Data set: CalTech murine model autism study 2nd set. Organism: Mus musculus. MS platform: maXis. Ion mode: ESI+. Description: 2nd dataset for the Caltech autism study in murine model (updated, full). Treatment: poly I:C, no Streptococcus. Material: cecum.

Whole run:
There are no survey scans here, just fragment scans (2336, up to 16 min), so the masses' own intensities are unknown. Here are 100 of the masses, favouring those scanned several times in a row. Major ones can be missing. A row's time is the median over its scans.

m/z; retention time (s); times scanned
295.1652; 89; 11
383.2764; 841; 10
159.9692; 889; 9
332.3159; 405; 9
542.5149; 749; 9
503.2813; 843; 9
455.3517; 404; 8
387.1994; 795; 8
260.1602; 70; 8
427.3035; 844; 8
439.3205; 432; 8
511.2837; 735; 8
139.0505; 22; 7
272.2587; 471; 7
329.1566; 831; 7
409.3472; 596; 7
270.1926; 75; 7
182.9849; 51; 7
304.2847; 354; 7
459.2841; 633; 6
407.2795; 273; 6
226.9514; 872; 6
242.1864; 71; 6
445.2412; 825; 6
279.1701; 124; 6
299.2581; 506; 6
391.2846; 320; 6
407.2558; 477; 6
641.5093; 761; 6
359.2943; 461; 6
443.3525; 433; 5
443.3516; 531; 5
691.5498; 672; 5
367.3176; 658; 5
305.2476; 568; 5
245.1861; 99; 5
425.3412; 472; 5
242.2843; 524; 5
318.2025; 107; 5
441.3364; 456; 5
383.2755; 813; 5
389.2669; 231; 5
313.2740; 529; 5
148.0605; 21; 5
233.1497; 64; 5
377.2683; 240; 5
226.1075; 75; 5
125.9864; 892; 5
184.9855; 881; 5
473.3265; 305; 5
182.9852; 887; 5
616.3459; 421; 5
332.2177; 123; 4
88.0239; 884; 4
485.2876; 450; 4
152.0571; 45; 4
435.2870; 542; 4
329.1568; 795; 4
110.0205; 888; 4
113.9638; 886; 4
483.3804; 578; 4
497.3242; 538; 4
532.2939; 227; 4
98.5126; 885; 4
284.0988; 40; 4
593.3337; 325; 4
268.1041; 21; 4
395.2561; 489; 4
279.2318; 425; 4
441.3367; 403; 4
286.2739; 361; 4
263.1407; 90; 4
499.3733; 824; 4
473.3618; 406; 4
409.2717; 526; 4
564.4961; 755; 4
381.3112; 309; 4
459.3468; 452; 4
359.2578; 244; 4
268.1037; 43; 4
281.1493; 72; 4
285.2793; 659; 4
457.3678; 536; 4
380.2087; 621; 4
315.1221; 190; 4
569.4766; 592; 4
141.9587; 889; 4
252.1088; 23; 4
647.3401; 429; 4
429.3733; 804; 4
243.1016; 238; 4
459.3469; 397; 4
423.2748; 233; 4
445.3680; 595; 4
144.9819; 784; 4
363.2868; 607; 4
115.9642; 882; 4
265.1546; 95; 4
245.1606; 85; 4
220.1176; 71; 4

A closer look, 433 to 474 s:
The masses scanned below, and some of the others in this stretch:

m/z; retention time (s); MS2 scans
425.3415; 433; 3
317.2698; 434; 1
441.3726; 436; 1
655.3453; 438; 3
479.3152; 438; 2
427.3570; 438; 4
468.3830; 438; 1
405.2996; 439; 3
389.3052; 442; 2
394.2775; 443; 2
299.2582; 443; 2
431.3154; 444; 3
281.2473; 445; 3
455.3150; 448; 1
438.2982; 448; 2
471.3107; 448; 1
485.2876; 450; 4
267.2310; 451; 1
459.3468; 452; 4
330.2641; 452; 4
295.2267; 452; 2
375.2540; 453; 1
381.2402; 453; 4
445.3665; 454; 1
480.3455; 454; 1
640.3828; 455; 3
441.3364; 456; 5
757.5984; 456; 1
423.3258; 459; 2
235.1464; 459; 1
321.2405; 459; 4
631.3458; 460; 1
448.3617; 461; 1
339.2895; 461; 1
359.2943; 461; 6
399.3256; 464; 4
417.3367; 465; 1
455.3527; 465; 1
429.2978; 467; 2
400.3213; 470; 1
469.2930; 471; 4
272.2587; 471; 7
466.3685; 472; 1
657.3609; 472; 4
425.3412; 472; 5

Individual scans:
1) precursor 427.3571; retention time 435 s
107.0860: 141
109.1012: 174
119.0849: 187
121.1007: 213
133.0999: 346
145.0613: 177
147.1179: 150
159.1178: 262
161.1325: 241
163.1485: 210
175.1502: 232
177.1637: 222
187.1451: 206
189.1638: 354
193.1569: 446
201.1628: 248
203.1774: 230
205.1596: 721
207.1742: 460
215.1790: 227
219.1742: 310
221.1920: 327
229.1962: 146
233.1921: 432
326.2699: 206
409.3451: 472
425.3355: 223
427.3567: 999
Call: Ion C29H47O2+, likely [M+H]+ of C29H46O2; structure open.

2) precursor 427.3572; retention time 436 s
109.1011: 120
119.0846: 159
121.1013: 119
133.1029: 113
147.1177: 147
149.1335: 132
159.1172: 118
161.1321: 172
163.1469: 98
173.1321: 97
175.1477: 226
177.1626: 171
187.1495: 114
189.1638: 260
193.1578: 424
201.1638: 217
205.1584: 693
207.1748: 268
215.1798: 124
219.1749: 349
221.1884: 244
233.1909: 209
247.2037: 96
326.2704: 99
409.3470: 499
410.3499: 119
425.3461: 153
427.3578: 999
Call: Ion C29H47O2+, likely [M+H]+ of C29H46O2; structure open. Likely class: Prenol lipids.
Peak formulas, by exact mass: 109.1011: C8H13+; 119.0846: C9H11+; 121.1013: C9H13+; 147.1177: C11H15+; 149.1335: C11H17+; 159.1172: C12H15+; 161.1321: C12H17+; 173.1321: C13H17+; 175.1477: C13H19+; 189.1638: C14H21+; 193.1578: C13H21O+; 201.1638: C15H21+; 205.1584: C14H21O+; 207.1748: C14H23O+; 215.1798: C16H23+; 219.1749: C15H23O+; 233.1909: C16H25O+; 409.3470: C29H45O+ (loss of H2O); 427.3578: C29H47O2+ precursor

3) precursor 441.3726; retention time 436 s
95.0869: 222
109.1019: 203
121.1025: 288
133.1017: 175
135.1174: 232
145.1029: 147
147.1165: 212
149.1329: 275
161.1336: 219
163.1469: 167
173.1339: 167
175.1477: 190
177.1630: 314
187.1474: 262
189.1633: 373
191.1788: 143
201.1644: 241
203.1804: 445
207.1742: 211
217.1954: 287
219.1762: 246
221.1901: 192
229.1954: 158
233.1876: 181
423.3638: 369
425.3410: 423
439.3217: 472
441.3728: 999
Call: Ion formula C30H49O2+; adduct and structure open.
Peak formulas, by exact mass: 109.1019: C8H13+; 133.1017: C10H13+; 135.1174: C10H15+; 147.1165: C11H15+; 149.1329: C11H17+; 175.1477: C13H19+; 177.1630: C13H21+; 187.1474: C14H19+; 189.1633: C14H21+; 191.1788: C14H23+; 201.1644: C15H21+; 203.1804: C15H23+; 207.1742: C14H23O+; 217.1954: C16H25+; 221.1901: C15H25O+; 229.1954: C17H25+; 423.3638: C30H47O+ (loss of H2O); 425.3410: C29H45O2+ (loss of CH4); 441.3728: C30H49O2+ precursor

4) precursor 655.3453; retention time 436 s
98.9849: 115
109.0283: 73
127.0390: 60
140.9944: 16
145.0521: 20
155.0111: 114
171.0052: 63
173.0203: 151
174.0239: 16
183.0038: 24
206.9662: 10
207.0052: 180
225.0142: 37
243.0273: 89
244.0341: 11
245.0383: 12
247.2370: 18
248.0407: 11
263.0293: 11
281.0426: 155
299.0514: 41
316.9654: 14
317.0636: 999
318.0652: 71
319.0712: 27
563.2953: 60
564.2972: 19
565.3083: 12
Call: By mass alone: 127.0390 C6H7O3+, 109.0283 C6H5O2+. Formula: undetermined. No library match.

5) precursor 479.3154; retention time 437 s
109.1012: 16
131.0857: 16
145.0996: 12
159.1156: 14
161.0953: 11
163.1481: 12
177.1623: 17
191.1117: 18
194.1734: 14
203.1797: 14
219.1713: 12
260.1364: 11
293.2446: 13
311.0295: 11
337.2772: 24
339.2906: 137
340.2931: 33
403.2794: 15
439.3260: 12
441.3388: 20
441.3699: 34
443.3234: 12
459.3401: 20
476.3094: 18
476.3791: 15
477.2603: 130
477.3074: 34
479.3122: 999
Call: By mass alone: 163.1481 C12H19+, 131.0857 C10H11+, 109.1012 C8H13+. Formula: undetermined. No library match.

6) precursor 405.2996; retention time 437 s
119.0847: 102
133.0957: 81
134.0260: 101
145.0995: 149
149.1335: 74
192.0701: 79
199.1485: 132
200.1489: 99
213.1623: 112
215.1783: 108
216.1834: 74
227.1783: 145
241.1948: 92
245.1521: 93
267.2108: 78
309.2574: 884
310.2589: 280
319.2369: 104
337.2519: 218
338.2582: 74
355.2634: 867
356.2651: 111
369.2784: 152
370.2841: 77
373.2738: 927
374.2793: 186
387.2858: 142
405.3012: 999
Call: Tentatively methyl (3alpha)-3-hydroxy-12-oxocholan-24-oate, COC(=O)CCC(C)C1CCC2C3CCC4CC(O)CCC4(C)C3CC(=O)C12C or a related isomer (C25H40O4, [M+H]+). A better scan would help confirm this.
Ranked candidates for C25H40O4 [M+H]+: methyl (3alpha)-3-hydroxy-12-oxocholan-24-oate, COC(=O)CCC(C)C1CCC2C3CCC4CC(O)CCC4(C)C3CC(=O)C12C (15%); COC(=O)CCC(C)C1CCC2C3CCC4CCCCC4(C)C3C(O)C(=O)C12C (12%); COC(=O)CCC(C)C1CCC2C3C(=O)CC4CC(O)CCC4(C)C3CCC12C (4%); other (69%)
Peak formulas, by exact mass: 119.0847: C9H11+; 149.1335: C11H17+; 199.1485: C15H19+; 241.1948: C18H25+; 309.2574: C23H33+; 337.2519: C24H33O+; 355.2634: C24H35O2+; 369.2784: C25H37O2+ (loss of 2 H2O); 373.2738: C24H37O3+ (loss of CH4O); 405.3012: C25H41O4+ precursor

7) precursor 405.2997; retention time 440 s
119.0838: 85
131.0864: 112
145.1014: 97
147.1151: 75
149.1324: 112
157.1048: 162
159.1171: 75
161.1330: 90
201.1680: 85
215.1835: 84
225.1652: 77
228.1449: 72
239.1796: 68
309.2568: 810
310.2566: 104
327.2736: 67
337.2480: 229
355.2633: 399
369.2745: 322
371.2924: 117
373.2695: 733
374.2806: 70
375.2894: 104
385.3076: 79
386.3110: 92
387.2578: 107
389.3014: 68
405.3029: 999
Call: Mass differences fit CH2O to 375.2894. By mass alone: 161.1330 C12H17+, 159.1171 C12H15+, 149.1324 C11H17+, 145.1014 C11H13+. Formula: undetermined. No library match.

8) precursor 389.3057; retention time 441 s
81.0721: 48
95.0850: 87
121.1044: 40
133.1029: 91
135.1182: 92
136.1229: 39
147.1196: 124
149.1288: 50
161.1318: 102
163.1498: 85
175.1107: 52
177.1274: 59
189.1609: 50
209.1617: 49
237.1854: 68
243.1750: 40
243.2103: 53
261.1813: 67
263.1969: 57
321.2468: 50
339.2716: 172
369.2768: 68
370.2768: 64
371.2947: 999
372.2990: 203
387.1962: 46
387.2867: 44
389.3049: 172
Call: Ion formula C25H41O3+; adduct and structure open. A better scan would help confirm this.
Ranked candidates for C25H40O3 [M+H]+: COC(=O)CCC(C)C1CCC2C3CCC4CC(O)CCC4(C)C3=CCC12C (7%); COC(=O)CCC(C)C1CCC2C3CC=C4CC(O)CCC4(C)C3CCC12C (6%); COC1CCC2(C)C(=CCC3C2CCC2(C)C(C(C)CCC(=O)O)CCC32)C1 (3%); other (84%)
Peak formulas, by exact mass: 95.0850: C7H11+; 161.1318: C12H17+; 177.1274: C12H17O+; 237.1854: C15H25O2+; 243.1750: C17H23O+; 243.2103: C18H27+; 371.2947: C25H39O2+ (loss of H2O); 389.3049: C25H41O3+ precursor

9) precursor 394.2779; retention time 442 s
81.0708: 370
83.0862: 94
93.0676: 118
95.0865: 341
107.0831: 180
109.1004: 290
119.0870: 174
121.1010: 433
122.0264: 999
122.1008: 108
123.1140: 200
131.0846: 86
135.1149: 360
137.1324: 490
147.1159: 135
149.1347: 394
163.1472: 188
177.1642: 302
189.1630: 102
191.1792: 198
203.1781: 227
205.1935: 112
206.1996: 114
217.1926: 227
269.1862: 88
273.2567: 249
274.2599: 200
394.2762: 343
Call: Ion C23H40NO2S+, likely [M+H]+ of C23H39NO2S; structure open. A better scan would help confirm this.
Ranked candidates for C23H39NO2S [M+H]+: S-geranylgeranyl-cysteine, CC(C)=CCCC(C)=CCCC(C)=CCCC(C)=CCSCC(N)C(=O)O (46%); CC(C)=CCCC(C)=CCC(C=C(C)CCC=C(C)C)SCC(N)C(=O)O (5%); CC(C)=CCCC(C)=CCCC(C)=CCCC(C)=CCNC(CS)C(=O)O (4%); other (45%)
Peak formulas, by exact mass: 81.0708: C6H9+; 83.0862: C6H11+; 95.0865: C7H11+; 109.1004: C8H13+; 121.1010: C9H13+; 122.0264: C3H8NO2S+; 131.0846: C10H11+; 137.1324: C10H17+; 147.1159: C11H15+; 163.1472: C12H19+; 177.1642: C13H21+; 189.1630: C14H21+; 191.1792: C14H23+; 273.2567: C20H33+; 394.2762: C23H40NO2S+ precursor

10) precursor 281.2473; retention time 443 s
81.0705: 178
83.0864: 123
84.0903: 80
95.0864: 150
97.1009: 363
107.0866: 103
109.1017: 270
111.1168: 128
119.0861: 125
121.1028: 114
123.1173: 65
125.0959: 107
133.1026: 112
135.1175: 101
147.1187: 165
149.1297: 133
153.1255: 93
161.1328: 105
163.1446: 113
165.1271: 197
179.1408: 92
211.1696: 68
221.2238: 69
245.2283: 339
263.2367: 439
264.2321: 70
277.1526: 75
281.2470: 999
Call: Ion formula C18H33O2+; adduct and structure open.
Peak formulas, by exact mass: 81.0705: C6H9+; 83.0864: C6H11+; 95.0864: C7H11+; 97.1009: C7H13+; 109.1017: C8H13+; 111.1168: C8H15+; 119.0861: C9H11+; 123.1173: C9H15+; 125.0959: C8H13O+; 135.1175: C10H15+; 165.1271: C11H17O+; 211.1696: C13H23O2+ (loss of C5H10); 263.2367: C18H31O+ (loss of H2O); 281.2470: C18H33O2+ precursor

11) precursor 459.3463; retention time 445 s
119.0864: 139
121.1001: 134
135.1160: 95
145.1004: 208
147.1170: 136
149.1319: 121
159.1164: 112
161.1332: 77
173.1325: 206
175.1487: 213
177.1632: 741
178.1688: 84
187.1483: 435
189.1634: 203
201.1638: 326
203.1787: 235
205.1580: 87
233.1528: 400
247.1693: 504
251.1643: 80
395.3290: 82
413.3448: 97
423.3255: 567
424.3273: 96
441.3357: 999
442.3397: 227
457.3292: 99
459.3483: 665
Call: Ion formula C29H47O4+; adduct and structure open. Likely class: Prenol lipids.
Peak formulas, by exact mass: 119.0864: C9H11+; 135.1160: C10H15+; 145.1004: C11H13+; 147.1170: C11H15+; 149.1319: C11H17+; 159.1164: C12H15+; 161.1332: C12H17+; 173.1325: C13H17+; 175.1487: C13H19+; 177.1632: C13H21+; 187.1483: C14H19+; 189.1634: C14H21+; 201.1638: C15H21+; 203.1787: C15H23+; 205.1580: C14H21O+; 233.1528: C15H21O2+; 247.1693: C16H23O2+; 251.1643: C15H23O3+; 423.3255: C29H43O2+ (loss of 2 H2O); 441.3357: C29H45O3+ (loss of H2O); 459.3483: C29H47O4+ precursor

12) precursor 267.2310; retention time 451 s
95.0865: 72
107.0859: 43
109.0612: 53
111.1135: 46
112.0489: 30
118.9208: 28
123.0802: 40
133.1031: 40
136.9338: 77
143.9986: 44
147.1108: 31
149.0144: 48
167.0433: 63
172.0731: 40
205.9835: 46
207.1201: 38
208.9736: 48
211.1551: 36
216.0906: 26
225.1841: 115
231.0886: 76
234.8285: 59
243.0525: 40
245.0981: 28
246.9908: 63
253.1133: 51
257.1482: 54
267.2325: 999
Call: Tentative composition C17H31O2+.

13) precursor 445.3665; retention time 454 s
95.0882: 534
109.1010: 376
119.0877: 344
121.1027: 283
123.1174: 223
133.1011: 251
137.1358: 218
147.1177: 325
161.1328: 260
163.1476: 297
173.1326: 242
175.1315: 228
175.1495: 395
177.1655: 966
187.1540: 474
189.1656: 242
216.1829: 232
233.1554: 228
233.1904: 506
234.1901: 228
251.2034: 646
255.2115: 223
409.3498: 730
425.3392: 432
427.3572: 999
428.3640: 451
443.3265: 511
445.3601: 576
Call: Mass differences fit H2O to 427.3572. By mass alone: 173.1326 C13H17+, 163.1476 C12H19+, 161.1328 C12H17+, 133.1011 C10H13+, 123.1174 C9H15+, 109.1010 C8H13+. Formula: undetermined. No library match.

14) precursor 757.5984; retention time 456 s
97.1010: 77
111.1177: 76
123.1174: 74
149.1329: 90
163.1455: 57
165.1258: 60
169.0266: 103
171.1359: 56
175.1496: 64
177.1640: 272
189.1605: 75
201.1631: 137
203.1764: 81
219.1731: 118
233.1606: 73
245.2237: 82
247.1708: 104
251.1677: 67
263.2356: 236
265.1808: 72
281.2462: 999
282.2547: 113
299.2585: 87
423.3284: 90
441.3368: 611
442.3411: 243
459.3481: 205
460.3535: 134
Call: By mass alone: 149.1329 C11H17+, 123.1174 C9H15+, 97.1010 C7H13+. Formula: undetermined. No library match.

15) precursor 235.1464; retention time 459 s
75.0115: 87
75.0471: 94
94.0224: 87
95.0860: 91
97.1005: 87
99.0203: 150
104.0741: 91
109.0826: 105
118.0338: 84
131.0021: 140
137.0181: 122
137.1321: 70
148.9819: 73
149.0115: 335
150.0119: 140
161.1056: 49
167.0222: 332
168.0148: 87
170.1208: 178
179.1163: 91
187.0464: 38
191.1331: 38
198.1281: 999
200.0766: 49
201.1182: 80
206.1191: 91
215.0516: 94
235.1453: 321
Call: By mass alone: 95.0860 C7H11+. Formula: undetermined. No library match.

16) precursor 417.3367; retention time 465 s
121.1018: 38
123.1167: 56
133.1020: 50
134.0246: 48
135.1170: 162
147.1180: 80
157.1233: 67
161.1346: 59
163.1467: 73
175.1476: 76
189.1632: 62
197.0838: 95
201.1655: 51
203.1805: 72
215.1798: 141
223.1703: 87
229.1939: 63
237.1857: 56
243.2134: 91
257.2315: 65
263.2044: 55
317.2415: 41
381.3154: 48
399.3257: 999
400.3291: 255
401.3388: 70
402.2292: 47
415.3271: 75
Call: Ion formula C27H45O3+; adduct and structure open.
Peak formulas, by exact mass: 123.1167: C9H15+; 133.1020: C10H13+; 135.1170: C10H15+; 157.1233: C9H17O2+; 175.1476: C13H19+; 189.1632: C14H21+; 215.1798: C16H23+; 223.1703: C14H23O2+; 237.1857: C15H25O2+; 381.3154: C27H41O+ (loss of 2 H2O); 399.3257: C27H43O2+ (loss of H2O)

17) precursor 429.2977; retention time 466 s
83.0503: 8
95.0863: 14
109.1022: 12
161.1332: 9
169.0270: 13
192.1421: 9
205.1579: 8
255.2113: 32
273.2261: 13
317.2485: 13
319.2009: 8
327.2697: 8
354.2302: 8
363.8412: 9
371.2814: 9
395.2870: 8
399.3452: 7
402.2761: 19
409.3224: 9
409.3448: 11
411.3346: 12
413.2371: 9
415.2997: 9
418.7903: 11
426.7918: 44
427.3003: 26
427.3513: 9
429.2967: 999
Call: Ion formula C25H42NaO4+; adduct and structure open. Another ion of the same compound would help confirm this.

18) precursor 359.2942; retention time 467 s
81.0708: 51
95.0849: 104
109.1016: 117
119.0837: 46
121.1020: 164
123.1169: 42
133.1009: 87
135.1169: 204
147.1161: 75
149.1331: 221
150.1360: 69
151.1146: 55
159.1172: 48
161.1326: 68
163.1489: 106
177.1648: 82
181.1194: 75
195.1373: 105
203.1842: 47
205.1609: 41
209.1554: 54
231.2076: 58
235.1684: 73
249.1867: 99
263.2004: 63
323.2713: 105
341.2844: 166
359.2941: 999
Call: Ion formula C24H39O2+; adduct and structure open.
Peak formulas, by exact mass: 81.0708: C6H9+; 95.0849: C7H11+; 109.1016: C8H13+; 121.1020: C9H13+; 123.1169: C9H15+; 133.1009: C10H13+; 135.1169: C10H15+; 147.1161: C11H15+; 149.1331: C11H17+; 159.1172: C12H15+; 161.1326: C12H17+; 163.1489: C12H19+; 177.1648: C13H21+; 195.1373: C12H19O2+; 235.1684: C15H23O2+; 263.2004: C17H27O2+ (loss of C7H12); 341.2844: C24H37O+ (loss of H2O); 359.2941: C24H39O2+ precursor

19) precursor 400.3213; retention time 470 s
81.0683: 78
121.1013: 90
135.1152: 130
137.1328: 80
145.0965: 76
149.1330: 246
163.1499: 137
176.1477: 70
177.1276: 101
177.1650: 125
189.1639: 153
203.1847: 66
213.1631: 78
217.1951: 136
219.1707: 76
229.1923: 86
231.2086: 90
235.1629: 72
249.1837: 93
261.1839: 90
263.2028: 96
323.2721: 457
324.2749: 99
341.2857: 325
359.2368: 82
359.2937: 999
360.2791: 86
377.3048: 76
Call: Ion formula C26H42NO2+; adduct and structure open.
Peak formulas, by exact mass: 121.1013: C9H13+; 137.1328: C10H17+; 149.1330: C11H17+; 177.1276: C12H17O+; 189.1639: C14H21+; 213.1631: C16H21+; 217.1951: C16H25+; 359.2937: C24H39O2+ (loss of C2H3N)

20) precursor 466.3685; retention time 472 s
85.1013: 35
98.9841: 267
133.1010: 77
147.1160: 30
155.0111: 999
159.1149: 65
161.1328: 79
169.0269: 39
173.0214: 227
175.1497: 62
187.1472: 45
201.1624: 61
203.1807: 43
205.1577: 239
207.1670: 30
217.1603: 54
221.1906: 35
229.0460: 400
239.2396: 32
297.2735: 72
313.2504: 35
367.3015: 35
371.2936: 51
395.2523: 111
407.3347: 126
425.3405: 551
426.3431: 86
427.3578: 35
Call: Tentative composition C31H48NO2+. Another ion of the same compound would help confirm this. Much of the strong signal is not assigned to this ion.

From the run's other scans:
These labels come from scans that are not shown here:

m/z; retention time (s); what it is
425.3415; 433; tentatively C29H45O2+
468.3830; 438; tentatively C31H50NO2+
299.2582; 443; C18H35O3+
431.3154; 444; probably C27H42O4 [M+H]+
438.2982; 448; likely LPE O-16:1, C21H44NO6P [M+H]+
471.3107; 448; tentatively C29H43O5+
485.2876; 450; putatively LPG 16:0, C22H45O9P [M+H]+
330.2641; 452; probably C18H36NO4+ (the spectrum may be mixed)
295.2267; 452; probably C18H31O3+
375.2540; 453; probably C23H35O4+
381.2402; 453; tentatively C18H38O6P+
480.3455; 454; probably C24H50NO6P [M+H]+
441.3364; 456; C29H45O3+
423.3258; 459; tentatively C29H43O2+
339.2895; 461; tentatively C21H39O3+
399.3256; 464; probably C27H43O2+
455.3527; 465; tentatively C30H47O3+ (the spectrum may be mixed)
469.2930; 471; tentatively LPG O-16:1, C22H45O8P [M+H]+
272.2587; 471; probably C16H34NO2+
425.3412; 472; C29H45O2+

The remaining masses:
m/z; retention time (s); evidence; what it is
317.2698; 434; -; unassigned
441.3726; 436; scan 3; C30H49O2+
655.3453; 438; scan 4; unassigned
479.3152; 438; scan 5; unassigned
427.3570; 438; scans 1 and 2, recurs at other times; probably C29H46O2 [M+H]+ (perhaps background, or a peak's tail)
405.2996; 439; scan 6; tentatively methyl (3alpha)-3-hydroxy-12-oxocholan-24-oate or an isomer, C25H40O4 [M+H]+
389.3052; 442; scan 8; probably C25H41O3+
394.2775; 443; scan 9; probably C23H39NO2S [M+H]+
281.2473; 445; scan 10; C18H33O2+
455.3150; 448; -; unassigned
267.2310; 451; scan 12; tentatively C17H31O2+
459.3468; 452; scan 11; C29H47O4+
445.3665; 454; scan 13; unassigned
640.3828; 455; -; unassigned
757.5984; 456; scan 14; unassigned
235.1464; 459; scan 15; unassigned
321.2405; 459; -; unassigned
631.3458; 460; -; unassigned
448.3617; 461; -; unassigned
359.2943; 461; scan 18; C24H39O2+
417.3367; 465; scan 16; C27H45O3+
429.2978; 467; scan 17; probably C25H42NaO4+
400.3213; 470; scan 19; C26H42NO2+
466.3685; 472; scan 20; tentatively C31H48NO2+ (the spectrum may be mixed)
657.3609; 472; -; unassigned